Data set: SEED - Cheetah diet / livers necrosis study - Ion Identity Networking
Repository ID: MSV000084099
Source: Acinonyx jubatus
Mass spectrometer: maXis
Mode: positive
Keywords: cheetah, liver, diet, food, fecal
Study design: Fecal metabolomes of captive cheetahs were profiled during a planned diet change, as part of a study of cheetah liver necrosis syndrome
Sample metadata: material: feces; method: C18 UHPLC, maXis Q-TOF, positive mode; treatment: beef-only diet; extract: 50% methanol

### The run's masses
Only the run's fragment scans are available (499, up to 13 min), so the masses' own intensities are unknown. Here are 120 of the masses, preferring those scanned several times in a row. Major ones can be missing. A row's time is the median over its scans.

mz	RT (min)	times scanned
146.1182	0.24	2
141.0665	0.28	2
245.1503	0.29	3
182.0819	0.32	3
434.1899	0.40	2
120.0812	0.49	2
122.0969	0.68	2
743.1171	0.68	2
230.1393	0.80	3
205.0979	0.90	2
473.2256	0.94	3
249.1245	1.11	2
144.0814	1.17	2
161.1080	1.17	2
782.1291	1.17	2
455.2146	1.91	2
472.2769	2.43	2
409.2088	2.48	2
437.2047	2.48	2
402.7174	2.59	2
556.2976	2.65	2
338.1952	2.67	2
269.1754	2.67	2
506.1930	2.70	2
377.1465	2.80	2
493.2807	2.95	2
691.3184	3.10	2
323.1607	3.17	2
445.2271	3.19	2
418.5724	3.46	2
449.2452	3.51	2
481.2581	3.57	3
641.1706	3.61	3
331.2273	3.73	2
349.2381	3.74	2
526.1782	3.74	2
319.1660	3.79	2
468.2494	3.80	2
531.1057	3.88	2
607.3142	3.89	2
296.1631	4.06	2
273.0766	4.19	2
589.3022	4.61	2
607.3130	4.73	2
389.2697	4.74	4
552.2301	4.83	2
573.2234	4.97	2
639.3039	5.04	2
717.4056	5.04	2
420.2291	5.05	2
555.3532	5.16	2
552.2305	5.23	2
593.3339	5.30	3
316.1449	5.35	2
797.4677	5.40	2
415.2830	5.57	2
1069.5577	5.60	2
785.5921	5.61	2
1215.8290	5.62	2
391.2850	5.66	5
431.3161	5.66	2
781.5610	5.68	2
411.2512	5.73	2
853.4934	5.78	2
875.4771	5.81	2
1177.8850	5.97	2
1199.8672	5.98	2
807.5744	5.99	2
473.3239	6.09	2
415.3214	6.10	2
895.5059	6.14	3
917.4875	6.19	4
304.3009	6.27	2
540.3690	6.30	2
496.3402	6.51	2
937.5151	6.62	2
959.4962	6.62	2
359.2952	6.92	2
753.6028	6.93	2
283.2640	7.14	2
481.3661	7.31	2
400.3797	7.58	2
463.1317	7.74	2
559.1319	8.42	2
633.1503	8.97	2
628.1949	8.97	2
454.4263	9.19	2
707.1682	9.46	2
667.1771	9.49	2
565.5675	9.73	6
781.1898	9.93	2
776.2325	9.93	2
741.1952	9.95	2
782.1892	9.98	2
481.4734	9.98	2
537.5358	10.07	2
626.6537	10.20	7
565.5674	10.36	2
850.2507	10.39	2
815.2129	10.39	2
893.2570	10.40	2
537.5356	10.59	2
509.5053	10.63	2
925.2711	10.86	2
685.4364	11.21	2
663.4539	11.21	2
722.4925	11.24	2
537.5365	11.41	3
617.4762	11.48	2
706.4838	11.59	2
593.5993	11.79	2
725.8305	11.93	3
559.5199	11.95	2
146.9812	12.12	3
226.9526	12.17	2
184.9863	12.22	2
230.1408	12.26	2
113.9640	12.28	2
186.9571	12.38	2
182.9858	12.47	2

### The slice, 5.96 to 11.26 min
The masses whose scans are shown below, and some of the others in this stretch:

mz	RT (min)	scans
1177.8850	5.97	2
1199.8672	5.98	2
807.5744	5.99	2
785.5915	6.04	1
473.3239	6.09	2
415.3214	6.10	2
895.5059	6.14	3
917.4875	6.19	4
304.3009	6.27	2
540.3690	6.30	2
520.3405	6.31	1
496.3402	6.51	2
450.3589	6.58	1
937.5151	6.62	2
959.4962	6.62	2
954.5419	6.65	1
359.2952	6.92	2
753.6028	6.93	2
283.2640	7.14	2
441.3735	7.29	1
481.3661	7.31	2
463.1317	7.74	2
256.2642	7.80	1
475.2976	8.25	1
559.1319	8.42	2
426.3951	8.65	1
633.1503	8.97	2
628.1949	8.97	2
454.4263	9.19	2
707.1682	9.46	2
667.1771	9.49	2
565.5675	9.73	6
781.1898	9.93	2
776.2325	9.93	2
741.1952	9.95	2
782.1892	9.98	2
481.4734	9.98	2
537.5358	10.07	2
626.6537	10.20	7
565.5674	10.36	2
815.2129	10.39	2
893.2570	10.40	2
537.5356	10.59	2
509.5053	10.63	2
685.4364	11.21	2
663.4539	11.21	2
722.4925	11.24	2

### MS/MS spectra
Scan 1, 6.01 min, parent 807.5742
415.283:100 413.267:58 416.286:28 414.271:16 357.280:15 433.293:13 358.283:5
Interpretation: Composition C48H80NaO8+; not identified further.
Peak formulas, by exact mass:
  357.280 = C24H37O2+
  413.267 = C24H38NaO4+
  415.283 = C24H40NaO4+
  433.293 = C24H42NaO5+

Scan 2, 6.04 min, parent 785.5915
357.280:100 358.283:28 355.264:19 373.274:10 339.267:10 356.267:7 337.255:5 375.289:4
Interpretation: Composition C48H81O8+; not identified further. Class: Steroids and steroid derivatives.
Peak formulas, by exact mass:
  337.255 = C24H33O+
  355.264 = C24H35O2+
  357.280 = C24H37O2+
  373.274 = C24H37O3+
  375.289 = C24H39O3+

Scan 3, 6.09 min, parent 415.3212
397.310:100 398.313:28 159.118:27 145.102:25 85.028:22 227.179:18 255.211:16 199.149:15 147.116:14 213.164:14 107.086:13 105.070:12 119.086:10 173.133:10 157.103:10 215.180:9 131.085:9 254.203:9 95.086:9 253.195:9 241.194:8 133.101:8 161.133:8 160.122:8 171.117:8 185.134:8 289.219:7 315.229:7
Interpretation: Putatively trihydroxycholestanoic acid (C27H46O5, [M+H-2H2O]+): CC(CCCC(C)C1CCC2C3C(O)CC4CC(O)CCC4(C)C3CC(O)C12C)C(=O)O.
Peak formulas, by exact mass:
  95.086 = C7H11+
  105.070 = C8H9+
  107.086 = C8H11+
  119.086 = C9H11+
  131.085 = C10H11+
  133.101 = C10H13+
  145.102 = C11H13+
  157.103 = C12H13+
  159.118 = C12H15+
  161.133 = C12H17+
  171.117 = C13H15+
  173.133 = C13H17+
  185.134 = C14H17+
  199.149 = C15H19+
  213.164 = C16H21+
  215.180 = C16H23+
  253.195 = C19H25+ loss of C8H18O3
  255.211 = C19H27+ loss of C8H16O3
  397.310 = C27H41O2+ loss of H2O

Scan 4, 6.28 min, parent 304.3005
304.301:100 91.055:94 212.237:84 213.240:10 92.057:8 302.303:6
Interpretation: Benzododecinium, CCCCCCCCCCCC[N+](C)(C)Cc1ccccc1 or a close isomer (C21H38N, [M]+). Class: Benzene and substituted derivatives.
Peak formulas, by exact mass:
  91.055 = C7H7+
  212.237 = C14H30N+ loss of C7H8
  304.301 = C21H38N+ (precursor)

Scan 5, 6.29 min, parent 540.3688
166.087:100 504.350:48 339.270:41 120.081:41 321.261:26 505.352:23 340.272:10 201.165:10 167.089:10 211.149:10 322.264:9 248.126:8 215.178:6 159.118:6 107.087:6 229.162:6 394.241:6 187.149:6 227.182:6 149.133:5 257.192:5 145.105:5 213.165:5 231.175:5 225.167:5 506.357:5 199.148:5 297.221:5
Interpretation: Level 2: Phe-DCA | C33H49NO5 | [M+H]+ | CC(CCC(=O)NC(Cc1ccccc1)C(=O)O)C1CCC2C3CCC4CC(O)CCC4(C)C3CC(O)C12C The spectrum does not separate it from Phenylalanine conjugated chenodeoxycholic acid (CC(CCC(=O)NC(Cc1ccccc1)C(=O)O)C1CCC2C3C(O)CC4CC(O)CCC4(C)C3CCC12C).
Peak formulas, by exact mass:
  107.087 = C8H11+
  120.081 = C8H10N+
  149.133 = C11H17+
  159.118 = C12H15+
  166.087 = C9H12NO2+
  187.149 = C14H19+
  199.148 = C15H19+
  201.165 = C15H21+
  211.149 = C16H19+
  213.165 = C16H21+
  231.175 = C16H23O+
  257.192 = C18H25O+
  297.221 = C21H29O+
  339.270 = C24H35O+
  504.350 = C33H46NO3+ loss of 2 H2O

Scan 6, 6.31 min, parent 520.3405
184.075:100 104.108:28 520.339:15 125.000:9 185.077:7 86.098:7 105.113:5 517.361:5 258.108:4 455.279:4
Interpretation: Lipid: LPC 18:2 (C26H50NO7P, [M+H]+).
Peak formulas, by exact mass:
  86.098 = C5H12N+
  104.108 = C5H14NO+
  125.000 = C2H6O4P+
  184.075 = C5H15NO4P+
  520.339 = C26H51NO7P+ (precursor)

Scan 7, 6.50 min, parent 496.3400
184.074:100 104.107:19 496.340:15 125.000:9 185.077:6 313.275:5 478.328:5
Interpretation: lysophosphatidylcholine; LPC 16:0; C24H50NO7P; [M+H]+.
Peak formulas, by exact mass:
  104.107 = C5H14NO+
  125.000 = C2H6O4P+
  184.074 = C5H15NO4P+
  313.275 = C19H37O3+ loss of C5H14NO4P
  496.340 = C24H51NO7P+ (precursor)

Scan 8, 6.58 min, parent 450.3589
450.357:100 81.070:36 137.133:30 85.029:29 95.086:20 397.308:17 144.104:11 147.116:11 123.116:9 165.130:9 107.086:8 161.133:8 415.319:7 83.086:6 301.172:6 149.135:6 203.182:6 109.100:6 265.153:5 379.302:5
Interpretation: Composition C27H48NO4+; not identified further.
Peak formulas, by exact mass:
  81.070 = C6H9+
  83.086 = C6H11+
  85.029 = C4H5O2+
  95.086 = C7H11+
  107.086 = C8H11+
  137.133 = C10H17+
  161.133 = C12H17+
  379.302 = C27H39O+
  450.357 = C27H48NO4+ (precursor)

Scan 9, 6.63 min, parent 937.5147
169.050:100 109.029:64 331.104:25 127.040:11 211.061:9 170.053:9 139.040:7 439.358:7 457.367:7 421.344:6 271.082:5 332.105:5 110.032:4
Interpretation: Composition C49H77O17+; not identified further. Class: Prenol lipids.
Peak formulas, by exact mass:
  109.029 = C6H5O2+
  127.040 = C6H7O3+
  139.040 = C7H7O3+
  169.050 = C8H9O4+
  211.061 = C10H11O5+
  271.082 = C12H15O7+
  331.104 = C14H19O9+
  439.358 = C30H47O2+
  457.367 = C30H49O3+

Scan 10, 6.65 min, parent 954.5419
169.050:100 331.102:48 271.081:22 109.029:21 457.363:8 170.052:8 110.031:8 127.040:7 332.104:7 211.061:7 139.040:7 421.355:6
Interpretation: C49H80NO17+; most likely C49H76O17 as [M+NH4]+. No structure assigned.
Peak formulas, by exact mass:
  109.029 = C6H5O2+
  127.040 = C6H7O3+
  139.040 = C7H7O3+
  169.050 = C8H9O4+
  211.061 = C10H11O5+
  271.081 = C12H15O7+
  331.102 = C14H19O9+
  421.355 = C23H49O6+

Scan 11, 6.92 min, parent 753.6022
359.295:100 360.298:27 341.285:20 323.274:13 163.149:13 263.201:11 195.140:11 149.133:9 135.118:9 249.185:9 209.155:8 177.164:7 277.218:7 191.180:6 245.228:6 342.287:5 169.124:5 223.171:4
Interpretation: Composition C48H81O6+; not identified further. Class: Steroids and steroid derivatives.
Peak formulas, by exact mass:
  135.118 = C10H15+
  149.133 = C11H17+
  163.149 = C12H19+
  177.164 = C13H21+
  191.180 = C14H23+
  209.155 = C13H21O2+
  223.171 = C14H23O2+
  245.228 = C18H29+
  249.185 = C16H25O2+
  263.201 = C17H27O2+
  277.218 = C18H29O2+
  323.274 = C24H35+
  341.285 = C24H37O+
  359.295 = C24H39O2+

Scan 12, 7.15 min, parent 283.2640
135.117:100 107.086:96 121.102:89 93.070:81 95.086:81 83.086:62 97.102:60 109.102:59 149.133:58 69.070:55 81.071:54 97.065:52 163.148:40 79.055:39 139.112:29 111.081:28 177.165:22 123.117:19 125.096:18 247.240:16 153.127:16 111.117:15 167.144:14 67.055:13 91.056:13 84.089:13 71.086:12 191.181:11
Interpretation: Composition C18H35O2+; not identified further.
Peak formulas, by exact mass:
  67.055 = C5H7+
  69.070 = C5H9+
  71.086 = C5H11+
  79.055 = C6H7+
  81.071 = C6H9+
  83.086 = C6H11+
  91.056 = C7H7+
  93.070 = C7H9+
  95.086 = C7H11+ loss of C11H24O2
  97.065 = C6H9O+ loss of C12H26O
  97.102 = C7H13+ loss of C11H22O2
  107.086 = C8H11+
  109.102 = C8H13+ loss of C10H22O2
  111.081 = C7H11O+ loss of C11H24O
  111.117 = C8H15+ loss of C10H20O2
  121.102 = C9H13+
  123.117 = C9H15+ loss of C9H20O2
  125.096 = C8H13O+ loss of C10H22O
  135.117 = C10H15+
  139.112 = C9H15O+ loss of C9H20O
  149.133 = C11H17+
  153.127 = C10H17O+ loss of C8H18O
  167.144 = C11H19O+ loss of C7H16O

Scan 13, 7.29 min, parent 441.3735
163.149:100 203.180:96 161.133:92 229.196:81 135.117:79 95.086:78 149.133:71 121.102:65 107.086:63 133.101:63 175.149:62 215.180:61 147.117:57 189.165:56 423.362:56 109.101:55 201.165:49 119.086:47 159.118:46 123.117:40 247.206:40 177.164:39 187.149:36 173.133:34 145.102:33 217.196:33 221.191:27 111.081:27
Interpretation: Neutral formula C30H48O2 ([M+H]+); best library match Soyaspongenol C, SMILES OCC1(C)C(O)CCC2(C)C1CCC1(C)C2CC=C2C3CC(C)(C)C=CC3(C)CCC21C.
Peak formulas, by exact mass:
  95.086 = C7H11+
  107.086 = C8H11+
  109.101 = C8H13+
  111.081 = C7H11O+
  119.086 = C9H11+
  121.102 = C9H13+
  123.117 = C9H15+
  133.101 = C10H13+
  135.117 = C10H15+
  145.102 = C11H13+
  147.117 = C11H15+
  149.133 = C11H17+
  159.118 = C12H15+
  161.133 = C12H17+
  163.149 = C12H19+
  173.133 = C13H17+
  175.149 = C13H19+
  177.164 = C13H21+
  187.149 = C14H19+
  189.165 = C14H21+
  201.165 = C15H21+
  203.180 = C15H23+
  215.180 = C16H23+
  217.196 = C16H25+
  221.191 = C15H25O+
  229.196 = C17H25+
  247.206 = C17H27O+ loss of C13H22O
  423.362 = C30H47O+ loss of H2O

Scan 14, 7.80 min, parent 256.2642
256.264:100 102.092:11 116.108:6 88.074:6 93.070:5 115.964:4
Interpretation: C16H34NO+; most likely C16H33NO as [M+H]+. No structure assigned.
Chance of each structure for C16H33NO [M+H]+:
  Palmitamide, CCCCCCCCCCCCCCCC(N)=O 27%
  other 73%
Peak formulas, by exact mass:
  93.070 = C7H9+
  102.092 = C5H12NO+ loss of C11H22
  116.108 = C6H14NO+ loss of C10H20
  256.264 = C16H34NO+ (precursor)

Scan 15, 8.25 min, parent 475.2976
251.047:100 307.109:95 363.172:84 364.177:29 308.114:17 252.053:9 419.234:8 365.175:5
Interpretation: C28H44O4P+; most likely C28H43O4P as [M+H]+. No structure assigned. Class: Organic phosphoric acids and derivatives.
Peak formulas, by exact mass:
  251.047 = C12H12O4P+
  307.109 = C16H20O4P+ loss of C12H24
  363.172 = C20H28O4P+ loss of C8H16

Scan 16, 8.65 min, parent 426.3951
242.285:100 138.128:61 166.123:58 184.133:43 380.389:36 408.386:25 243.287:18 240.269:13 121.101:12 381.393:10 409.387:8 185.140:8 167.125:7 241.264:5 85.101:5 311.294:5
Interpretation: C26H52NO3+; most likely C26H51NO3 as [M+H]+. No structure assigned. Class: Fatty Acyls.
Chance of each structure for C26H51NO3 [M+H]+:
  CCCCCCCCCCCCCCCCNC(=O)CCCCCCCCC(=O)O (in silico) 18%
  other 82%
Peak formulas, by exact mass:
  85.101 = C6H13+
  121.101 = C9H13+
  138.128 = C9H16N+
  166.123 = C10H16NO+
  184.133 = C10H18NO2+
  240.269 = C16H34N+ loss of C10H18O3
  242.285 = C16H36N+ loss of C10H16O3
  311.294 = C20H39O2+ loss of C6H13NO
  380.389 = C25H50NO+ loss of CH2O2
  408.386 = C26H50NO2+ loss of H2O

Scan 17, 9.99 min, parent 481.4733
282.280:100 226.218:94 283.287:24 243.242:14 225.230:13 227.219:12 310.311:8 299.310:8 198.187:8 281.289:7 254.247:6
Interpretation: C30H61N2O2+; most likely C30H60N2O2 as [M+H]+. No structure assigned.
Chance of each structure for C30H60N2O2 [M+H]+:
  CCCCCCCCCCCCCCCC(=O)NCCNC(=O)CCCCCCCCCCC (in silico) 18%
  other 82%
Peak formulas, by exact mass:
  226.218 = C14H28NO+
  282.280 = C18H36NO+ loss of C12H25NO
  310.311 = C20H40NO+ loss of C10H21NO

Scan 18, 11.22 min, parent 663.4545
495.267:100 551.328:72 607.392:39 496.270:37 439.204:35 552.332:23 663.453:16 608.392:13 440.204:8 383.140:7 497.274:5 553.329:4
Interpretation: [M+H]+, C42H63O4P, CC(C)(C)c1ccc(OP(=O)(Oc2ccc(C(C)(C)C)cc2C(C)(C)C)Oc2ccc(C(C)(C)C)cc2C(C)(C)C)c(C(C)(C)C)c1, Tris(2,4-di-tert-butylphenyl)phosphate [level 2]. Class: Organic phosphoric acids and derivatives.
Peak formulas, by exact mass:
  439.204 = C26H32O4P+
  495.267 = C30H40O4P+ loss of C12H24
  551.328 = C34H48O4P+ loss of C8H16
  607.392 = C38H56O4P+ loss of C4H8
  663.453 = C42H64O4P+ (precursor)

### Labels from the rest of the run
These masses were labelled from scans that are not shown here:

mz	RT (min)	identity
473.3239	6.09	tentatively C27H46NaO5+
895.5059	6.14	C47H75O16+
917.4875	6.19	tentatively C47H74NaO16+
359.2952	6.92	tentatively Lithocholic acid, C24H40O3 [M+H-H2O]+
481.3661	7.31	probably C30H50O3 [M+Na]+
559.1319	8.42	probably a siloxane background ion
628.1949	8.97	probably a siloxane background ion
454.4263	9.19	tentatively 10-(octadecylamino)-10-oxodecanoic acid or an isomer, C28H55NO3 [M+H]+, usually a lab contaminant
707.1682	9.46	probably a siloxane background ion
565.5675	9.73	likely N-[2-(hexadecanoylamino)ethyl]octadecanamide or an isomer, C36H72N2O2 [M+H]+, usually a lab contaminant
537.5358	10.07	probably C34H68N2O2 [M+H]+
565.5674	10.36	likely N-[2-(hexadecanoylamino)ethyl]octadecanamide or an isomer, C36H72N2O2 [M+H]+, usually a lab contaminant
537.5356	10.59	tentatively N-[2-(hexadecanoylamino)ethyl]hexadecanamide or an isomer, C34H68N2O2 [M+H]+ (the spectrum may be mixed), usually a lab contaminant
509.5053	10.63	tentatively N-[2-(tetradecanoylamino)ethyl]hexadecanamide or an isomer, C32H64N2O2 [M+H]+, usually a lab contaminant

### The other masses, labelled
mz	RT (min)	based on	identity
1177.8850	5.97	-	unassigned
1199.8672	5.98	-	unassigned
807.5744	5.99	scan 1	C48H80NaO8+
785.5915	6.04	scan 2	C48H81O8+
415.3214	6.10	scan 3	putatively trihydroxycholestanoic acid, C27H46O5 [M+H-2H2O]+
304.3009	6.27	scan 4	Benzododecinium or an isomer, C21H38N [M]+, usually a lab contaminant
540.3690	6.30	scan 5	putatively Phe-DCA or an isomer, C33H49NO5 [M+H]+
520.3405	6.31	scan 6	LPC 18:2, C26H50NO7P [M+H]+
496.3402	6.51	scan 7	LPC 16:0, C24H50NO7P [M+H]+
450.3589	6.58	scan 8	C27H48NO4+
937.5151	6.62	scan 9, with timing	probably [M+H]+ of the molecule that gives 954.5419 (C49H76O17)
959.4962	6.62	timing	probably [M+Na]+ of the molecule that gives 954.5419 (C49H76O17)
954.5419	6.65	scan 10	probably C49H76O17 [M+NH4]+
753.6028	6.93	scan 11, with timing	probably [2M+H]+ of the molecule that gives 359.2952 (tentatively Lithocholic acid)
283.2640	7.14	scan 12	C18H35O2+
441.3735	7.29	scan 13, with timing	putatively Soyaspongenol C, C30H48O2 [M+H]+, though it may just be [M+H-H2O]+ of the molecule that gives 481.3661 (C30H50O3)
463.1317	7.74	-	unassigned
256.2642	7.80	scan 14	probably C16H33NO [M+H]+
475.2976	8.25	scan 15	probably C28H43O4P [M+H]+
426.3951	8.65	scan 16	probably C26H51NO3 [M+H]+
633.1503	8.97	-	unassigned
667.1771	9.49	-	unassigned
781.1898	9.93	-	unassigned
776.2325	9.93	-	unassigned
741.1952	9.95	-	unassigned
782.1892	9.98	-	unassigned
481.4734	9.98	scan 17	probably C30H60N2O2 [M+H]+
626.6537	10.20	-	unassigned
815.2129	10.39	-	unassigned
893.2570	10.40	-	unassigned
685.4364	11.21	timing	probably [M+Na]+ of the molecule that gives 663.4539 (putatively Tris(2,4-di-tert-butylphenyl)phosphate), usually a lab contaminant
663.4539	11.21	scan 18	putatively Tris(2,4-di-tert-butylphenyl)phosphate, C42H63O4P [M+H]+, usually a lab contaminant
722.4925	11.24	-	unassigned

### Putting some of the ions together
- At 6.65 min, 3 masses probably come from one molecule, C49H76O17: 954.5419 [M+NH4]+, 937.5151 [M+H]+ and 959.4962 [M+Na]+.
- At 6.92 min, 2 masses probably come from one molecule, tentatively Lithocholic acid (C24H40O3): 359.2952 [M+H-H2O]+ and 753.6028 [2M+H]+.
- At 11.21 min, 2 masses probably come from one molecule, putatively Tris(2,4-di-tert-butylphenyl)phosphate (C42H63O4P), usually a lab contaminant: 663.4539 [M+H]+ and 685.4364 [M+Na]+.